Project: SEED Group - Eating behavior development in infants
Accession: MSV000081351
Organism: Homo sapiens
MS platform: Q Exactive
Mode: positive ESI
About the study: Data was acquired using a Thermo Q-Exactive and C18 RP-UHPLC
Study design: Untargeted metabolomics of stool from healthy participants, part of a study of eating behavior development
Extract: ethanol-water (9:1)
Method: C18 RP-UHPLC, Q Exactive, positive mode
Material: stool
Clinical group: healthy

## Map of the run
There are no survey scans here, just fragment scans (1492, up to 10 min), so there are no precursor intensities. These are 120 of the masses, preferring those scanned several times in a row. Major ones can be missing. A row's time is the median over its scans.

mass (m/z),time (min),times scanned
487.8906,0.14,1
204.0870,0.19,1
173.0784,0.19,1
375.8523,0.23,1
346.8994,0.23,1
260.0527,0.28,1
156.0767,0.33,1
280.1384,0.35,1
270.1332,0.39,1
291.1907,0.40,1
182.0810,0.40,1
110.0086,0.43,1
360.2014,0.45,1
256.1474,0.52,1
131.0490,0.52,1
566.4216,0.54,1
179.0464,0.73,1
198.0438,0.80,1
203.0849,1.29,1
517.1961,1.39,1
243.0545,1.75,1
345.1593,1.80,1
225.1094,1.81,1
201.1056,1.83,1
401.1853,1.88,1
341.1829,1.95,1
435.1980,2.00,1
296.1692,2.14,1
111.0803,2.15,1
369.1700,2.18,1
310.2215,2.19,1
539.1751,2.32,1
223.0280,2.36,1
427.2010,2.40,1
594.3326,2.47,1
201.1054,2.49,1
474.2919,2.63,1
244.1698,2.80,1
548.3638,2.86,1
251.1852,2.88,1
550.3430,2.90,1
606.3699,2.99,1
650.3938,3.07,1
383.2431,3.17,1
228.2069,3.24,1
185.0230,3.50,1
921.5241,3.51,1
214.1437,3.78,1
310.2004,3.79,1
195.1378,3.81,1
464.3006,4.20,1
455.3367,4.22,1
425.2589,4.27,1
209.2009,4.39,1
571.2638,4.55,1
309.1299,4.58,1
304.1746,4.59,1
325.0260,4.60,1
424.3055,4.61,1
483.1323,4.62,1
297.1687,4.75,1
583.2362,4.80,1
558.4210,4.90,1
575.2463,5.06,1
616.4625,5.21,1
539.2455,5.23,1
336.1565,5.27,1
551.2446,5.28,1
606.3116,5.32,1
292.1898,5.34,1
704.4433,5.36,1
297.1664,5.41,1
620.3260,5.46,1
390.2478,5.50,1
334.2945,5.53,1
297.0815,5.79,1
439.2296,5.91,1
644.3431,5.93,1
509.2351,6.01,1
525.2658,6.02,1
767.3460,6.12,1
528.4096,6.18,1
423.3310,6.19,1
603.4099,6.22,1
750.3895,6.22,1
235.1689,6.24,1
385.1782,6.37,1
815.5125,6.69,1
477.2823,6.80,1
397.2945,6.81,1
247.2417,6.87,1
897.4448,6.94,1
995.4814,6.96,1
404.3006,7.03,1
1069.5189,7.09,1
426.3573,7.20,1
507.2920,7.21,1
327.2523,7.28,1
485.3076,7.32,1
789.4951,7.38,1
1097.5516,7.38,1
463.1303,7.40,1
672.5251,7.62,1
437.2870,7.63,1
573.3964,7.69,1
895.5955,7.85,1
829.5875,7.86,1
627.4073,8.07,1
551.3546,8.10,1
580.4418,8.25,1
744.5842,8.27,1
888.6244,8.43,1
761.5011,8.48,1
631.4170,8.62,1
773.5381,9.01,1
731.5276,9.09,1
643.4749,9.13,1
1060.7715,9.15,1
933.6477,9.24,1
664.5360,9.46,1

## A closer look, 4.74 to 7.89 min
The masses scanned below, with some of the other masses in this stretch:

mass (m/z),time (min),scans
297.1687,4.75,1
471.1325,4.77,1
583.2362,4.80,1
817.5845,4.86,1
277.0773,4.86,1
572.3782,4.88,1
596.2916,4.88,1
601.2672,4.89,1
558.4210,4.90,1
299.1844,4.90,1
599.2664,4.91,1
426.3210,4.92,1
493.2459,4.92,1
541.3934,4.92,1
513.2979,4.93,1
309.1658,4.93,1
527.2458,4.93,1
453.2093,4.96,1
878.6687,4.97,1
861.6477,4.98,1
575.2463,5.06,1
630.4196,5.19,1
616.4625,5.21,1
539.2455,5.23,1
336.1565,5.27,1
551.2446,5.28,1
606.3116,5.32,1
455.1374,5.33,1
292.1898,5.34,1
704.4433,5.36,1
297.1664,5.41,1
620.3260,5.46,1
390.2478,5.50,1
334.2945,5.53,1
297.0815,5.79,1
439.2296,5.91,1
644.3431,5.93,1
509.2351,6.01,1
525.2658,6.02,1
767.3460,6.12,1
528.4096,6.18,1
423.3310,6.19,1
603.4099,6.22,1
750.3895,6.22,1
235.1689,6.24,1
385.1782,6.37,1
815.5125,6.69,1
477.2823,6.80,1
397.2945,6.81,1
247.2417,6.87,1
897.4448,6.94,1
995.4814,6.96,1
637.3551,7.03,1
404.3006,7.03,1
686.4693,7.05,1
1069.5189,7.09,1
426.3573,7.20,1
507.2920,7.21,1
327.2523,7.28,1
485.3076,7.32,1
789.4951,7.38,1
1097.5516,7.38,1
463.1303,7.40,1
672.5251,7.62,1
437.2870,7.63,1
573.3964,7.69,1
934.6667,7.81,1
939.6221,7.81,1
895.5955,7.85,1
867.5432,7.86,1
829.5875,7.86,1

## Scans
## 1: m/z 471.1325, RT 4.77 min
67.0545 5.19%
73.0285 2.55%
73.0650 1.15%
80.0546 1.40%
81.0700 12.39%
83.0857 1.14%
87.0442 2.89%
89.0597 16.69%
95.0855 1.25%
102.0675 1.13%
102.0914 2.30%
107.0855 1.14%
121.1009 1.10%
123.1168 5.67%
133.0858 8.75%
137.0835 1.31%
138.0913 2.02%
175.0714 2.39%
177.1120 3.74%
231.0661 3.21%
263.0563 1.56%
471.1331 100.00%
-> By mass alone: 138.0913 C8H12NO+, 123.1168 C9H15+, 121.1009 C9H13+, 107.0855 C8H11+, 102.0914 C5H12NO+, 95.0855 C7H11+, 89.0597 C4H9O2+, 87.0442 C4H7O2+, 83.0857 C6H11+, 81.0700 C6H9+, 73.0650 C4H9O+, 73.0285 C3H5O2+, 67.0545 C5H7+. Candidate ion formulas, none certain: C22H23N4O6S+, score 0.09. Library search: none.

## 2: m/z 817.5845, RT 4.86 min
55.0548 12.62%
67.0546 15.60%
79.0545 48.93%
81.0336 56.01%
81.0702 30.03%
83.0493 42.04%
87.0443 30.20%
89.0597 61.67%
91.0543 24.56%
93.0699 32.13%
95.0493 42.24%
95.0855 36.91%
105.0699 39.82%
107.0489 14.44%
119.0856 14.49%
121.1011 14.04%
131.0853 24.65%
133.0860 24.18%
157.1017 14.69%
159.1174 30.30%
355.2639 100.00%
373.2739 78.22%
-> Tentative composition C48H81O10+.
Assigned peaks: 55.0548 C4H7+ | 67.0546 C5H7+ | 79.0545 C6H7+ | 81.0336 C5H5O+ | 81.0702 C6H9+ | 83.0493 C5H7O+ | 87.0443 C4H7O2+ | 91.0543 C7H7+ | 93.0699 C7H9+ | 95.0493 C6H7O+ | 95.0855 C7H11+ | 105.0699 C8H9+ | 107.0489 C7H7O+ | 119.0856 C9H11+ | 121.1011 C9H13+ | 131.0853 C10H11+ | 157.1017 C12H13+ | 159.1174 C12H15+ | 355.2639 C24H35O2+ | 373.2739 C24H37O3+

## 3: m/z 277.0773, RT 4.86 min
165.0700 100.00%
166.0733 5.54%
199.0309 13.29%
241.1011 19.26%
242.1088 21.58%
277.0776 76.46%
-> [M+H-H2O]+ of C19H15ClO; best candidate, uncertain: (2-Chlorophenyl)diphenylmethanol, OC(c1ccccc1)(c1ccccc1)c1ccccc1Cl. Likely class: Triphenyl compounds.
Ranked candidates for C19H15ClO [M+H-H2O]+: (2-Chlorophenyl)diphenylmethanol, OC(c1ccccc1)(c1ccccc1)c1ccccc1Cl, p=68% | (4-chlorophenyl)-diphenylmethanol, OC(c1ccccc1)(c1ccccc1)c1ccc(Cl)cc1, p=3% | not listed, p=29%
Assigned peaks: 165.0700 C13H9+ | 199.0309 C13H8Cl+ loss of C6H6 | 241.1011 C19H13+ loss of HCl | 242.1088 C19H14+• | 277.0776 C19H14Cl+ precursor

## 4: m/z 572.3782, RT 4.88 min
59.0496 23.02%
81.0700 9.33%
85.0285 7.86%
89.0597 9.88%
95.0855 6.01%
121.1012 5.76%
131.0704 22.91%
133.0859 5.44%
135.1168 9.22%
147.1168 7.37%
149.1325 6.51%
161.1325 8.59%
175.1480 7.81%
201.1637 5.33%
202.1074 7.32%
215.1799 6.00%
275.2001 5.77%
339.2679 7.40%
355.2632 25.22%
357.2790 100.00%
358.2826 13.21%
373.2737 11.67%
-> The ion is C30H54NO9+. This scan alone may not settle the call. Much of the strong signal is not assigned to this ion.

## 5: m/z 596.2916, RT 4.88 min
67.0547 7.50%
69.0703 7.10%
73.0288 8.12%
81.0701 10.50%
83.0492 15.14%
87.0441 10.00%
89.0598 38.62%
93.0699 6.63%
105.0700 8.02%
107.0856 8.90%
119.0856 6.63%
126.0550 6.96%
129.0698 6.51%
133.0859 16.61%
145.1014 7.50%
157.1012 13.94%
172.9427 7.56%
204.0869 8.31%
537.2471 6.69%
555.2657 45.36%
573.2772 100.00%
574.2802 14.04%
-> By mass alone: 157.1012 C12H13+, 145.1014 C11H13+, 129.0698 C10H9+, 126.0550 C6H8NO2+, 119.0856 C9H11+, 107.0856 C8H11+, 105.0700 C8H9+, 93.0699 C7H9+, 89.0598 C4H9O2+, 87.0441 C4H7O2+, 83.0492 C5H7O+, 81.0701 C6H9+, 73.0288 C3H5O2+, 69.0703 C5H9+, 67.0547 C5H7+. No formula scored well. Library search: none.

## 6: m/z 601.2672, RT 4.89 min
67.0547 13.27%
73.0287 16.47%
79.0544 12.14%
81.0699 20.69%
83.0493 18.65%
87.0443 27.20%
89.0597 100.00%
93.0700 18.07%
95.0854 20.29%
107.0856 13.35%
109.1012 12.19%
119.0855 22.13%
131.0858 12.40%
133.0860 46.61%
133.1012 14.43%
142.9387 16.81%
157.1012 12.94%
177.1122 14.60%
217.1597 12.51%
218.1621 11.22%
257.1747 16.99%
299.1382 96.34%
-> Likely formula C33H36N4O7 ([M+H]+, ion C33H37N4O7+). This scan alone may not settle the call.
Assigned peaks: 67.0547 C5H7+ | 73.0287 C3H5O2+ | 79.0544 C6H7+ | 81.0699 C6H9+ | 83.0493 C5H7O+ | 87.0443 C4H7O2+ | 93.0700 C7H9+ | 95.0854 C7H11+ | 107.0856 C8H11+ | 109.1012 C8H13+ | 119.0855 C9H11+ | 131.0858 C10H11+ | 157.1012 C12H13+ | 257.1747 C14H25O4+ | 299.1382 C17H19N2O3+

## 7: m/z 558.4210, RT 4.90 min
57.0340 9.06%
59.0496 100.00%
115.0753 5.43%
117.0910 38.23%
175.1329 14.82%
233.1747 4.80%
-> Best structure, with high confidence: PPG (9), CC(O)COC(C)COC(C)COC(C)COC(C)COC(C)COC(C)COC(C)COC(C)CO (C27H56O10, [M+NH4]+).
Ranked candidates for C27H56O10 [M+NH4]+: PPG (9), CC(O)COC(C)COC(C)COC(C)COC(C)COC(C)COC(C)COC(C)COC(C)CO, p=97% | not listed, p=3%
Assigned peaks: 57.0340 C3H5O+ | 59.0496 C3H7O+ | 115.0753 C6H11O2+ | 117.0910 C6H13O2+ | 175.1329 C9H19O3+ | 233.1747 C12H25O4+

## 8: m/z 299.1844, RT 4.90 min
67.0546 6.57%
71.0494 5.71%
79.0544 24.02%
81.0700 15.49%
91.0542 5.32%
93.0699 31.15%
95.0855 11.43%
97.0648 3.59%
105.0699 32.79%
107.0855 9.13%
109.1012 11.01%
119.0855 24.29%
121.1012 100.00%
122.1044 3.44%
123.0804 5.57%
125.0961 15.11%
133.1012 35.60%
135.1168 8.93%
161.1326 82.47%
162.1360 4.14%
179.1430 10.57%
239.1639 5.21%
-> Likely formula C16H26O5 ([M+H]+, ion C16H27O5+).
Assigned peaks: 67.0546 C5H7+ | 71.0494 C4H7O+ | 79.0544 C6H7+ | 81.0700 C6H9+ | 91.0542 C7H7+ | 93.0699 C7H9+ | 95.0855 C7H11+ | 105.0699 C8H9+ | 107.0855 C8H11+ | 109.1012 C8H13+ | 119.0855 C9H11+ | 121.1012 C9H13+ | 123.0804 C8H11O+ | 125.0961 C8H13O+ | 135.1168 C10H15+ | 161.1326 C12H17+ | 179.1430 C12H19O+ | 239.1639 C14H23O3+ loss of C2H4O2

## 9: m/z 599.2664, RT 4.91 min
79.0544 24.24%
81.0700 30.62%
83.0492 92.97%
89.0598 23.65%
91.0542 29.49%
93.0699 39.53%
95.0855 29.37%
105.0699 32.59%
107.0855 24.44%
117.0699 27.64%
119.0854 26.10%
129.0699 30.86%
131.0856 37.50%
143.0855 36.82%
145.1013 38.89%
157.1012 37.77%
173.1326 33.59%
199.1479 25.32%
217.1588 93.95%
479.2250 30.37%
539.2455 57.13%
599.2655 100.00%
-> Losses from the precursor: C2H4O2 to 539.2455. By mass alone: 173.1326 C13H17+, 157.1012 C12H13+, 145.1013 C11H13+, 143.0855 C11H11+, 131.0856 C10H11+, 129.0699 C10H9+, 119.0854 C9H11+, 117.0699 C9H9+, 107.0855 C8H11+, 105.0699 C8H9+, 95.0855 C7H11+, 93.0699 C7H9+, 91.0542 C7H7+, 89.0598 C4H9O2+, 83.0492 C5H7O+, 81.0700 C6H9+, 79.0544 C6H7+. Candidate ion formulas, none certain: C27H44NaO13+, score 0.33. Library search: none.

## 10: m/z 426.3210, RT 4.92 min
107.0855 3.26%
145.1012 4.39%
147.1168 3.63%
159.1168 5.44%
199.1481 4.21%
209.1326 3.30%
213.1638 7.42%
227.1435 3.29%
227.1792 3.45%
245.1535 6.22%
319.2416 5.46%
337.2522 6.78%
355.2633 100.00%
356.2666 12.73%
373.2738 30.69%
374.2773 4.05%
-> Level 2: cholic acid | C24H40O5 | [M+NH4]+ | CC(CCC(=O)O)C1CCC2C3C(O)CC4CC(O)CCC4(C)C3CC(O)C12C.
Assigned peaks: 107.0855 C8H11+ | 145.1012 C11H13+ | 147.1168 C11H15+ | 159.1168 C12H15+ | 199.1481 C15H19+ | 209.1326 C16H17+ | 213.1638 C16H21+ | 227.1435 C16H19O+ | 227.1792 C17H23+ | 337.2522 C24H33O+ | 355.2633 C24H35O2+ | 373.2738 C24H37O3+ loss of 2 H2O + NH3

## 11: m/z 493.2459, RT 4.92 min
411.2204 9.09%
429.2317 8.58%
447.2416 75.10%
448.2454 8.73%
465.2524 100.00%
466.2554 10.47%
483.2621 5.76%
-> Losses from the precursor: CO to 465.2524, CH2O2 to 447.2416. Candidate ion formulas, none certain: C26H38ClN2O5+, score 0.11. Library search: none.

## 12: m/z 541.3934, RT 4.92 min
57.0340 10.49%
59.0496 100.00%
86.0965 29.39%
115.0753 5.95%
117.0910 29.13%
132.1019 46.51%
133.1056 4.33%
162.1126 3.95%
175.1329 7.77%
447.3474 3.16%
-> Elutes with scan 7, and the two masses fit one molecule, C27H56O10, as [M+NH4]+ there and [M+H]+ here. Without that clue: By mass alone: 132.1019 C6H14NO2+, 117.0910 C6H13O2+, 115.0753 C6H11O2+, 86.0965 C5H12N+, 59.0496 C3H7O+, 57.0340 C3H5O+. No formula scored well. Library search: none.

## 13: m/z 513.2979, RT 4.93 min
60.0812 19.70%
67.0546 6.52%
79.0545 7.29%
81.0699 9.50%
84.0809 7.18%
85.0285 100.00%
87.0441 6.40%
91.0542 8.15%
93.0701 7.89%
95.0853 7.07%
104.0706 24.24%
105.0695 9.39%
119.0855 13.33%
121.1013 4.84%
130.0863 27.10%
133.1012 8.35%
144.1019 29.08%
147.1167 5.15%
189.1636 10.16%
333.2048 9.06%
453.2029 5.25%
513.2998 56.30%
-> By mass alone: 147.1167 C11H15+, 144.1019 C7H14NO2+, 130.0863 C6H12NO2+, 119.0855 C9H11+, 105.0695 C8H9+, 104.0706 C4H10NO2+, 95.0853 C7H11+, 93.0701 C7H9+, 91.0542 C7H7+, 87.0441 C4H7O2+, 85.0285 C4H5O2+, 84.0809 C5H10N+, 81.0699 C6H9+, 79.0545 C6H7+, 67.0546 C5H7+, 60.0812 C3H10N+. No formula scored well. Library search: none.

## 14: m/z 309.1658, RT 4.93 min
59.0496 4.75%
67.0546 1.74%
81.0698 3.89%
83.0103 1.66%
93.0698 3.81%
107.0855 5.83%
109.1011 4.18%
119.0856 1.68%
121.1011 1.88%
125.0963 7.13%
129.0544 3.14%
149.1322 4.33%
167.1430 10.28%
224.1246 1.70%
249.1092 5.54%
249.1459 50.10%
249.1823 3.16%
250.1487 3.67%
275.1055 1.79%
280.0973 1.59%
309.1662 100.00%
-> Tentative composition C15H26NaO5+. This scan alone may not settle the call.
Assigned peaks: 59.0496 C3H7O+ | 81.0698 C6H9+ | 93.0698 C7H9+ | 107.0855 C8H11+ | 109.1011 C8H13+ | 125.0963 C8H13O+ | 129.0544 C6H9O3+ | 149.1322 C11H17+ | 167.1430 C11H19O+ | 249.1092 C12H18NaO4+ loss of C3H8O | 249.1459 C13H22NaO3+ loss of C2H4O2 | 309.1662 C15H26NaO5+ precursor

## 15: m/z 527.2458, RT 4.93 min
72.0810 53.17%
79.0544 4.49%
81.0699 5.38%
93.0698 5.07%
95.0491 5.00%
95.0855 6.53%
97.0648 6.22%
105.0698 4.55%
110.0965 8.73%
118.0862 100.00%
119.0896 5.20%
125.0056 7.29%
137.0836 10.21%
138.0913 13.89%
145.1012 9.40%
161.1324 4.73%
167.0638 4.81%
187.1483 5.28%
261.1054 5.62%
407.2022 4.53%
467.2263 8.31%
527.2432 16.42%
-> By mass alone: 145.1012 C11H13+, 138.0913 C8H12NO+, 118.0862 C5H12NO2+, 110.0965 C7H12N+, 97.0648 C6H9O+, 95.0855 C7H11+, 95.0491 C6H7O+, 93.0698 C7H9+, 81.0699 C6H9+, 72.0810 C4H10N+. No formula scored well. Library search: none.

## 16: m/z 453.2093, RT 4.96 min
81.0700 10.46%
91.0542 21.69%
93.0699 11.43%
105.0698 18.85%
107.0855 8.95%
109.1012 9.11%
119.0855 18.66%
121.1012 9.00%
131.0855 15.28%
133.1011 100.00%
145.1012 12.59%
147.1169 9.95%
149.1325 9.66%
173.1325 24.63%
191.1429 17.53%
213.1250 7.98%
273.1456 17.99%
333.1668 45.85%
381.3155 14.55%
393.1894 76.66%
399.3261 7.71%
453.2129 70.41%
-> Losses from the precursor: C2H4O2 to 393.1894, C6H12O6 to 273.1456. By mass alone: 173.1325 C13H17+, 149.1325 C11H17+, 147.1169 C11H15+, 145.1012 C11H13+, 131.0855 C10H11+, 121.1012 C9H13+, 119.0855 C9H11+, 109.1012 C8H13+, 107.0855 C8H11+, 105.0698 C8H9+, 93.0699 C7H9+, 91.0542 C7H7+, 81.0700 C6H9+. Candidate ion formulas, none certain: C21H34NaO9+, score 0.27. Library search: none.

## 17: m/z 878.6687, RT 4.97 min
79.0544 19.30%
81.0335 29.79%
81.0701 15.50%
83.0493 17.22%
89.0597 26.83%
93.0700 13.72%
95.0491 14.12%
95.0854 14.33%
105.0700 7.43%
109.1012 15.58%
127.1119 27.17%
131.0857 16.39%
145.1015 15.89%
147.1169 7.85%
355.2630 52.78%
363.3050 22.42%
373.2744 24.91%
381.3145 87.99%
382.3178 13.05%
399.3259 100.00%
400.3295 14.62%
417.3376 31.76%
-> By mass alone: 147.1169 C11H15+, 145.1015 C11H13+, 131.0857 C10H11+, 127.1119 C8H15O+, 109.1012 C8H13+, 105.0700 C8H9+, 95.0854 C7H11+, 95.0491 C6H7O+, 93.0700 C7H9+, 89.0597 C4H9O2+, 83.0493 C5H7O+, 81.0701 C6H9+, 81.0335 C5H5O+, 79.0544 C6H7+. No formula scored well. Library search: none.

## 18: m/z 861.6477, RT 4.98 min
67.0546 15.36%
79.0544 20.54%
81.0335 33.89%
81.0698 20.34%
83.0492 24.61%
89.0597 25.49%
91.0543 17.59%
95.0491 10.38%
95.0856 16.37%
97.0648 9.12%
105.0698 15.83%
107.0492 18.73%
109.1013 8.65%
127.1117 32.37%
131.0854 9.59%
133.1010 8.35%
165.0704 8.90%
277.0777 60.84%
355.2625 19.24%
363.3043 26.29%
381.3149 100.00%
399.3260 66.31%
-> By mass alone: 165.0704 C13H9+, 131.0854 C10H11+, 127.1117 C8H15O+, 109.1013 C8H13+, 107.0492 C7H7O+, 105.0698 C8H9+, 97.0648 C6H9O+, 95.0856 C7H11+, 95.0491 C6H7O+, 91.0543 C7H7+, 89.0597 C4H9O2+, 83.0492 C5H7O+, 81.0698 C6H9+, 81.0335 C5H5O+, 79.0544 C6H7+, 67.0546 C5H7+. No formula scored well. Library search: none.

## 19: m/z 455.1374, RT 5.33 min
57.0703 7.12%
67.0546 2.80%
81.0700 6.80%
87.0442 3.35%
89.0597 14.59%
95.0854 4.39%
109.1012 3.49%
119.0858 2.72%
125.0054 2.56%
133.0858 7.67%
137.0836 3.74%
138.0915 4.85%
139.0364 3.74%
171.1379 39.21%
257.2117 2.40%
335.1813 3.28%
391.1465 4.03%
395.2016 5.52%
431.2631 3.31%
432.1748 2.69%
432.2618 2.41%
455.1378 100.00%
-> By mass alone: 171.1379 C10H19O2+, 138.0915 C8H12NO+, 119.0858 C9H11+, 109.1012 C8H13+, 95.0854 C7H11+, 89.0597 C4H9O2+, 87.0442 C4H7O2+, 81.0700 C6H9+, 67.0546 C5H7+, 57.0703 C4H9+. No formula scored well. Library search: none.

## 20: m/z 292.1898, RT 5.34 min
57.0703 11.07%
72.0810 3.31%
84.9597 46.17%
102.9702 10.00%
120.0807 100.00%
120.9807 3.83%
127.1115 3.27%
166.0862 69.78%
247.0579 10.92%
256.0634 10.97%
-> [M+H]+ of C17H25NO3; best candidate, uncertain: Phe-C8:0, CCCCCCCC(=O)NC(Cc1ccccc1)C(=O)O. Likely class: Carboxylic acids and derivatives.
Ranked candidates for C17H25NO3 [M+H]+: Phe-C8:0, CCCCCCCC(=O)NC(Cc1ccccc1)C(=O)O, p=69% | not listed, p=31%
Assigned peaks: 57.0703 C4H9+ | 120.0807 C8H10N+ | 166.0862 C9H12NO2+

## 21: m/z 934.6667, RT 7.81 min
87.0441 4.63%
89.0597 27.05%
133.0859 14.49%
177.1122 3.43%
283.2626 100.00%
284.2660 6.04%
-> Likely CCCCCCCCCCCCCCCC(=O)OCCOCCOCCOCCOCCOCCOCCOCCOCCOCCOCCOCCOCCOCCOCCO or a close isomer (C46H92O17, [M+NH4]+). Likely class: Fatty Acyls.
Assigned peaks: 87.0441 C4H7O2+ | 89.0597 C4H9O2+ | 283.2626 C18H35O2+

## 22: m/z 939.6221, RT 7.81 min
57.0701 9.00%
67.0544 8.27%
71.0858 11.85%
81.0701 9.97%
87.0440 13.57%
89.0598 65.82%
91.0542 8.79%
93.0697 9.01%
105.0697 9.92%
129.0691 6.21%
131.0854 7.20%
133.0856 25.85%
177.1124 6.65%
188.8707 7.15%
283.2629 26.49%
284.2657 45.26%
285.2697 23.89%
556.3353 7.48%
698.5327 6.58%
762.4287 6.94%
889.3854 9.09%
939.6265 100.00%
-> Elutes with scan 21, and together they fit one molecule, C46H92O17, as [M+NH4]+ there and [M+Na]+ here. Tentatively CCCCCCCCCCCCCCCC(=O)OCCOCCOCCOCCOCCOCCOCCOCCOCCOCCOCCOCCOCCOCCOCCO or a related isomer (C46H92O17, [M+Na]+). Likely class: Fatty Acyls. Another ion of the same compound would help confirm this.
Assigned peaks: 57.0701 C4H9+ | 67.0544 C5H7+ | 71.0858 C5H11+ | 81.0701 C6H9+ | 87.0440 C4H7O2+ | 89.0598 C4H9O2+ | 91.0542 C7H7+ | 93.0697 C7H9+ | 105.0697 C8H9+ | 129.0691 C10H9+ | 131.0854 C10H11+ | 177.1124 C8H17O4+ | 283.2629 C18H35O2+ | 939.6265 C46H92NaO17+ precursor

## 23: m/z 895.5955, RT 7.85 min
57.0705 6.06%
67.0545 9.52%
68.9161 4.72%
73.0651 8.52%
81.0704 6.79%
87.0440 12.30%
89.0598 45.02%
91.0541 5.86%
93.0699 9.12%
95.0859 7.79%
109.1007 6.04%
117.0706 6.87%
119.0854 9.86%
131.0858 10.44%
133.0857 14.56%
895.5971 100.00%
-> Tentatively CCCCCCCCCCCCCCCC(=O)OCCOCCOCCOCCOCCOCCOCCOCCOCCOCCOCCOCCOCCOCCO or a related isomer (C44H88O16, [M+Na]+). Another ion of the same compound would help confirm this.
Assigned peaks: 57.0705 C4H9+ | 67.0545 C5H7+ | 73.0651 C4H9O+ | 81.0704 C6H9+ | 87.0440 C4H7O2+ | 89.0598 C4H9O2+ | 91.0541 C7H7+ | 93.0699 C7H9+ | 95.0859 C7H11+ | 109.1007 C8H13+ | 117.0706 C9H9+ | 119.0854 C9H11+ | 131.0858 C10H11+ | 895.5971 C44H88NaO16+ precursor

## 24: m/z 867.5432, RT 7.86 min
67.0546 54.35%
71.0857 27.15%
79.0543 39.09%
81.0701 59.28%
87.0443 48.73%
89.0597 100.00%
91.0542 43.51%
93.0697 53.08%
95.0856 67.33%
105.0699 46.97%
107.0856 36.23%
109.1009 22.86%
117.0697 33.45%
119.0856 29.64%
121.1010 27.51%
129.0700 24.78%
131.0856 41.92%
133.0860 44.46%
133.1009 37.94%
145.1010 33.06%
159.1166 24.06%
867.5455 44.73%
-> Tentatively CCCCCCCCCCCCCCCC(=O)OCCOCCOCCOCCOCCOCCOCCOCCOCCOCCOCCOCCOCCO or a related isomer (C42H84O15, [M+K]+). Another ion of the same compound would help confirm this.
Assigned peaks: 67.0546 C5H7+ | 71.0857 C5H11+ | 79.0543 C6H7+ | 81.0701 C6H9+ | 87.0443 C4H7O2+ | 89.0597 C4H9O2+ | 91.0542 C7H7+ | 93.0697 C7H9+ | 95.0856 C7H11+ | 105.0699 C8H9+ | 107.0856 C8H11+ | 109.1009 C8H13+ | 117.0697 C9H9+ | 119.0856 C9H11+ | 121.1010 C9H13+ | 129.0700 C10H9+ | 131.0856 C10H11+ | 145.1010 C11H13+ | 159.1166 C12H15+ | 867.5455 C42H84KO15+ precursor

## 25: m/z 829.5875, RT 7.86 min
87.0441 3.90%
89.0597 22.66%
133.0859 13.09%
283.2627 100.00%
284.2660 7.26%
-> Elutes with scan 24, and the two masses fit one molecule, C42H84O15, as [M+K]+ there and [M+H]+ here. Tentatively CCCCCCCCCCCCCCCC(=O)OCCOCCOCCOCCOCCOCCOCCOCCOCCOCCOCCOCCOCCO or a related isomer (C42H84O15, [M+H]+).
Assigned peaks: 89.0597 C4H9O2+ | 283.2627 C18H35O2+

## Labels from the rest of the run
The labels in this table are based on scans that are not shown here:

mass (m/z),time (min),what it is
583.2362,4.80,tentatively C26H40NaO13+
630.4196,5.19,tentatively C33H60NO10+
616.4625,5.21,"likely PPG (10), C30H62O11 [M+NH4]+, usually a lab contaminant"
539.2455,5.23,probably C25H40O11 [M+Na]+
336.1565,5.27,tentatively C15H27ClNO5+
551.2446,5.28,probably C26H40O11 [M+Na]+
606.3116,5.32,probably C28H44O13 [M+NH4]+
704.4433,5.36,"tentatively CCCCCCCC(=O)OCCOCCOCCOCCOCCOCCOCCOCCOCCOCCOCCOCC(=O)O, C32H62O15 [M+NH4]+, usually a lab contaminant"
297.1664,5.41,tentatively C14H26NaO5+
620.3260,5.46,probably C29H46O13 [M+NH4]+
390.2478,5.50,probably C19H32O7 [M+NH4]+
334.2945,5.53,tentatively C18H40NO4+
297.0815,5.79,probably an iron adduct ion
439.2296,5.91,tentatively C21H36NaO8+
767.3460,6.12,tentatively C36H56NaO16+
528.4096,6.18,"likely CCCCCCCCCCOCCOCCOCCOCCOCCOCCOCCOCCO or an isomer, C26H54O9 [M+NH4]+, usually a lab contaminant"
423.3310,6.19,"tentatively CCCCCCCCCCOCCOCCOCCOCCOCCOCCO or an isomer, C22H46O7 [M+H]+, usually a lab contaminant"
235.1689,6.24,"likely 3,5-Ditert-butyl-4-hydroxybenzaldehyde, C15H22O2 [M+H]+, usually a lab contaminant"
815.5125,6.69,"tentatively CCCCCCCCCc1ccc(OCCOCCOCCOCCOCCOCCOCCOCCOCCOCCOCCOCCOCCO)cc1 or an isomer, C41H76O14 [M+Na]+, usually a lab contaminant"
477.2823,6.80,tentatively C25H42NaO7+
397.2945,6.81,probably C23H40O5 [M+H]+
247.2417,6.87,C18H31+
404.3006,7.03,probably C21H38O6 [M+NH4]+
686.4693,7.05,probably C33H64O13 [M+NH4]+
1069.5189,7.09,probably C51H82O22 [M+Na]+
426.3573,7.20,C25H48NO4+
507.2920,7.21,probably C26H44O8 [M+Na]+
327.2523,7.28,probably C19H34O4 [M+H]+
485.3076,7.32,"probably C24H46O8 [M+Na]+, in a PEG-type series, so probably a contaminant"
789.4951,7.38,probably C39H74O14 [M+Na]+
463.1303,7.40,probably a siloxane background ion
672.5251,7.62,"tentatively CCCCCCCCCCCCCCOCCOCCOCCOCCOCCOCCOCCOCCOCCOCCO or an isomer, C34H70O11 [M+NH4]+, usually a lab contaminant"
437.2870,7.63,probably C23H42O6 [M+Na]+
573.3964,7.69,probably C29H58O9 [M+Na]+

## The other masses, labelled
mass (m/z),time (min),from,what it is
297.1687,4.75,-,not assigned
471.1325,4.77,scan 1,not assigned
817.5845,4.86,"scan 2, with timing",probably [2M+H]+ of the molecule that gives 426.3210 (putatively cholic acid)
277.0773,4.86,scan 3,"tentatively (2-Chlorophenyl)diphenylmethanol, C19H15ClO [M+H-H2O]+"
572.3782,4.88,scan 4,probably C30H54NO9+ (the spectrum may be mixed)
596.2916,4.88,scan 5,not assigned
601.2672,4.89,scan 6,probably C33H36N4O7 [M+H]+
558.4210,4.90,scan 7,"PPG (9), C27H56O10 [M+NH4]+, usually a lab contaminant"
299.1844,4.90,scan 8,probably C16H26O5 [M+H]+
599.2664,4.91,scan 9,not assigned
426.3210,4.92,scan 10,"putatively cholic acid, C24H40O5 [M+NH4]+"
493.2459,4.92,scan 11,not assigned
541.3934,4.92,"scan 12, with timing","probably [M+H]+ of the molecule that gives 558.4210 (PPG (9)), usually a lab contaminant"
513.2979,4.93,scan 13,not assigned
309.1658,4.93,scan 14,tentatively C15H26NaO5+
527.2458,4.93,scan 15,not assigned
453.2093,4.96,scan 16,not assigned
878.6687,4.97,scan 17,not assigned
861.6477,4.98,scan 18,not assigned
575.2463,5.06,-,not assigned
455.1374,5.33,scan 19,not assigned
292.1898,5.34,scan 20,"tentatively Phe-C8:0, C17H25NO3 [M+H]+"
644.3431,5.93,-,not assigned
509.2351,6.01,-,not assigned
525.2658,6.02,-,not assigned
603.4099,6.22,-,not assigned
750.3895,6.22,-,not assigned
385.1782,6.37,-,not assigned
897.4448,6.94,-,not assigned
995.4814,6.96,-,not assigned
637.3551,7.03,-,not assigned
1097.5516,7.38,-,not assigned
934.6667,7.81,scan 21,"likely CCCCCCCCCCCCCCCC(=O)OCCOCCOCCOCCOCCOCCOCCOCCOCCOCCOCCOCCOCCOCCOCCO or an isomer, C46H92O17 [M+NH4]+, usually a lab contaminant"
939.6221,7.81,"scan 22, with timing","probably [M+Na]+ of the molecule that gives 934.6667 (C46H92O17), usually a lab contaminant"
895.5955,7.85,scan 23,"tentatively CCCCCCCCCCCCCCCC(=O)OCCOCCOCCOCCOCCOCCOCCOCCOCCOCCOCCOCCOCCOCCO or an isomer, C44H88O16 [M+Na]+, usually a lab contaminant"
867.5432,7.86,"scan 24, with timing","probably [M+K]+ of the molecule that gives 829.5875 (C42H84O15), usually a lab contaminant"
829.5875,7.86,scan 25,"tentatively CCCCCCCCCCCCCCCC(=O)OCCOCCOCCOCCOCCOCCOCCOCCOCCOCCOCCOCCOCCO or an isomer, C42H84O15 [M+H]+, usually a lab contaminant"

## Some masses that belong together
- At 4.90 min, 2 masses probably come from one molecule, PPG (9) (C27H56O10), usually a lab contaminant: 558.4210 [M+NH4]+ and 541.3934 [M+H]+.
- At 4.92 min, 2 masses probably come from one molecule, putatively cholic acid (C24H40O5): 426.3210 [M+NH4]+ and 817.5845 [2M+H]+.
- At 7.81 min, 2 masses probably come from one molecule, likely CCCCCCCCCCCCCCCC(=O)OCCOCCOCCOCCOCCOCCOCCOCCOCCOCCOCCOCCOCCOCCOCCO or an isomer (C46H92O17), usually a lab contaminant: 934.6667 [M+NH4]+ and 939.6221 [M+Na]+.
- At 7.86 min, 2 masses probably come from one molecule, tentatively CCCCCCCCCCCCCCCC(=O)OCCOCCOCCOCCOCCOCCOCCOCCOCCOCCOCCOCCOCCO or an isomer (C42H84O15), usually a lab contaminant: 829.5875 [M+H]+ and 867.5432 [M+K]+.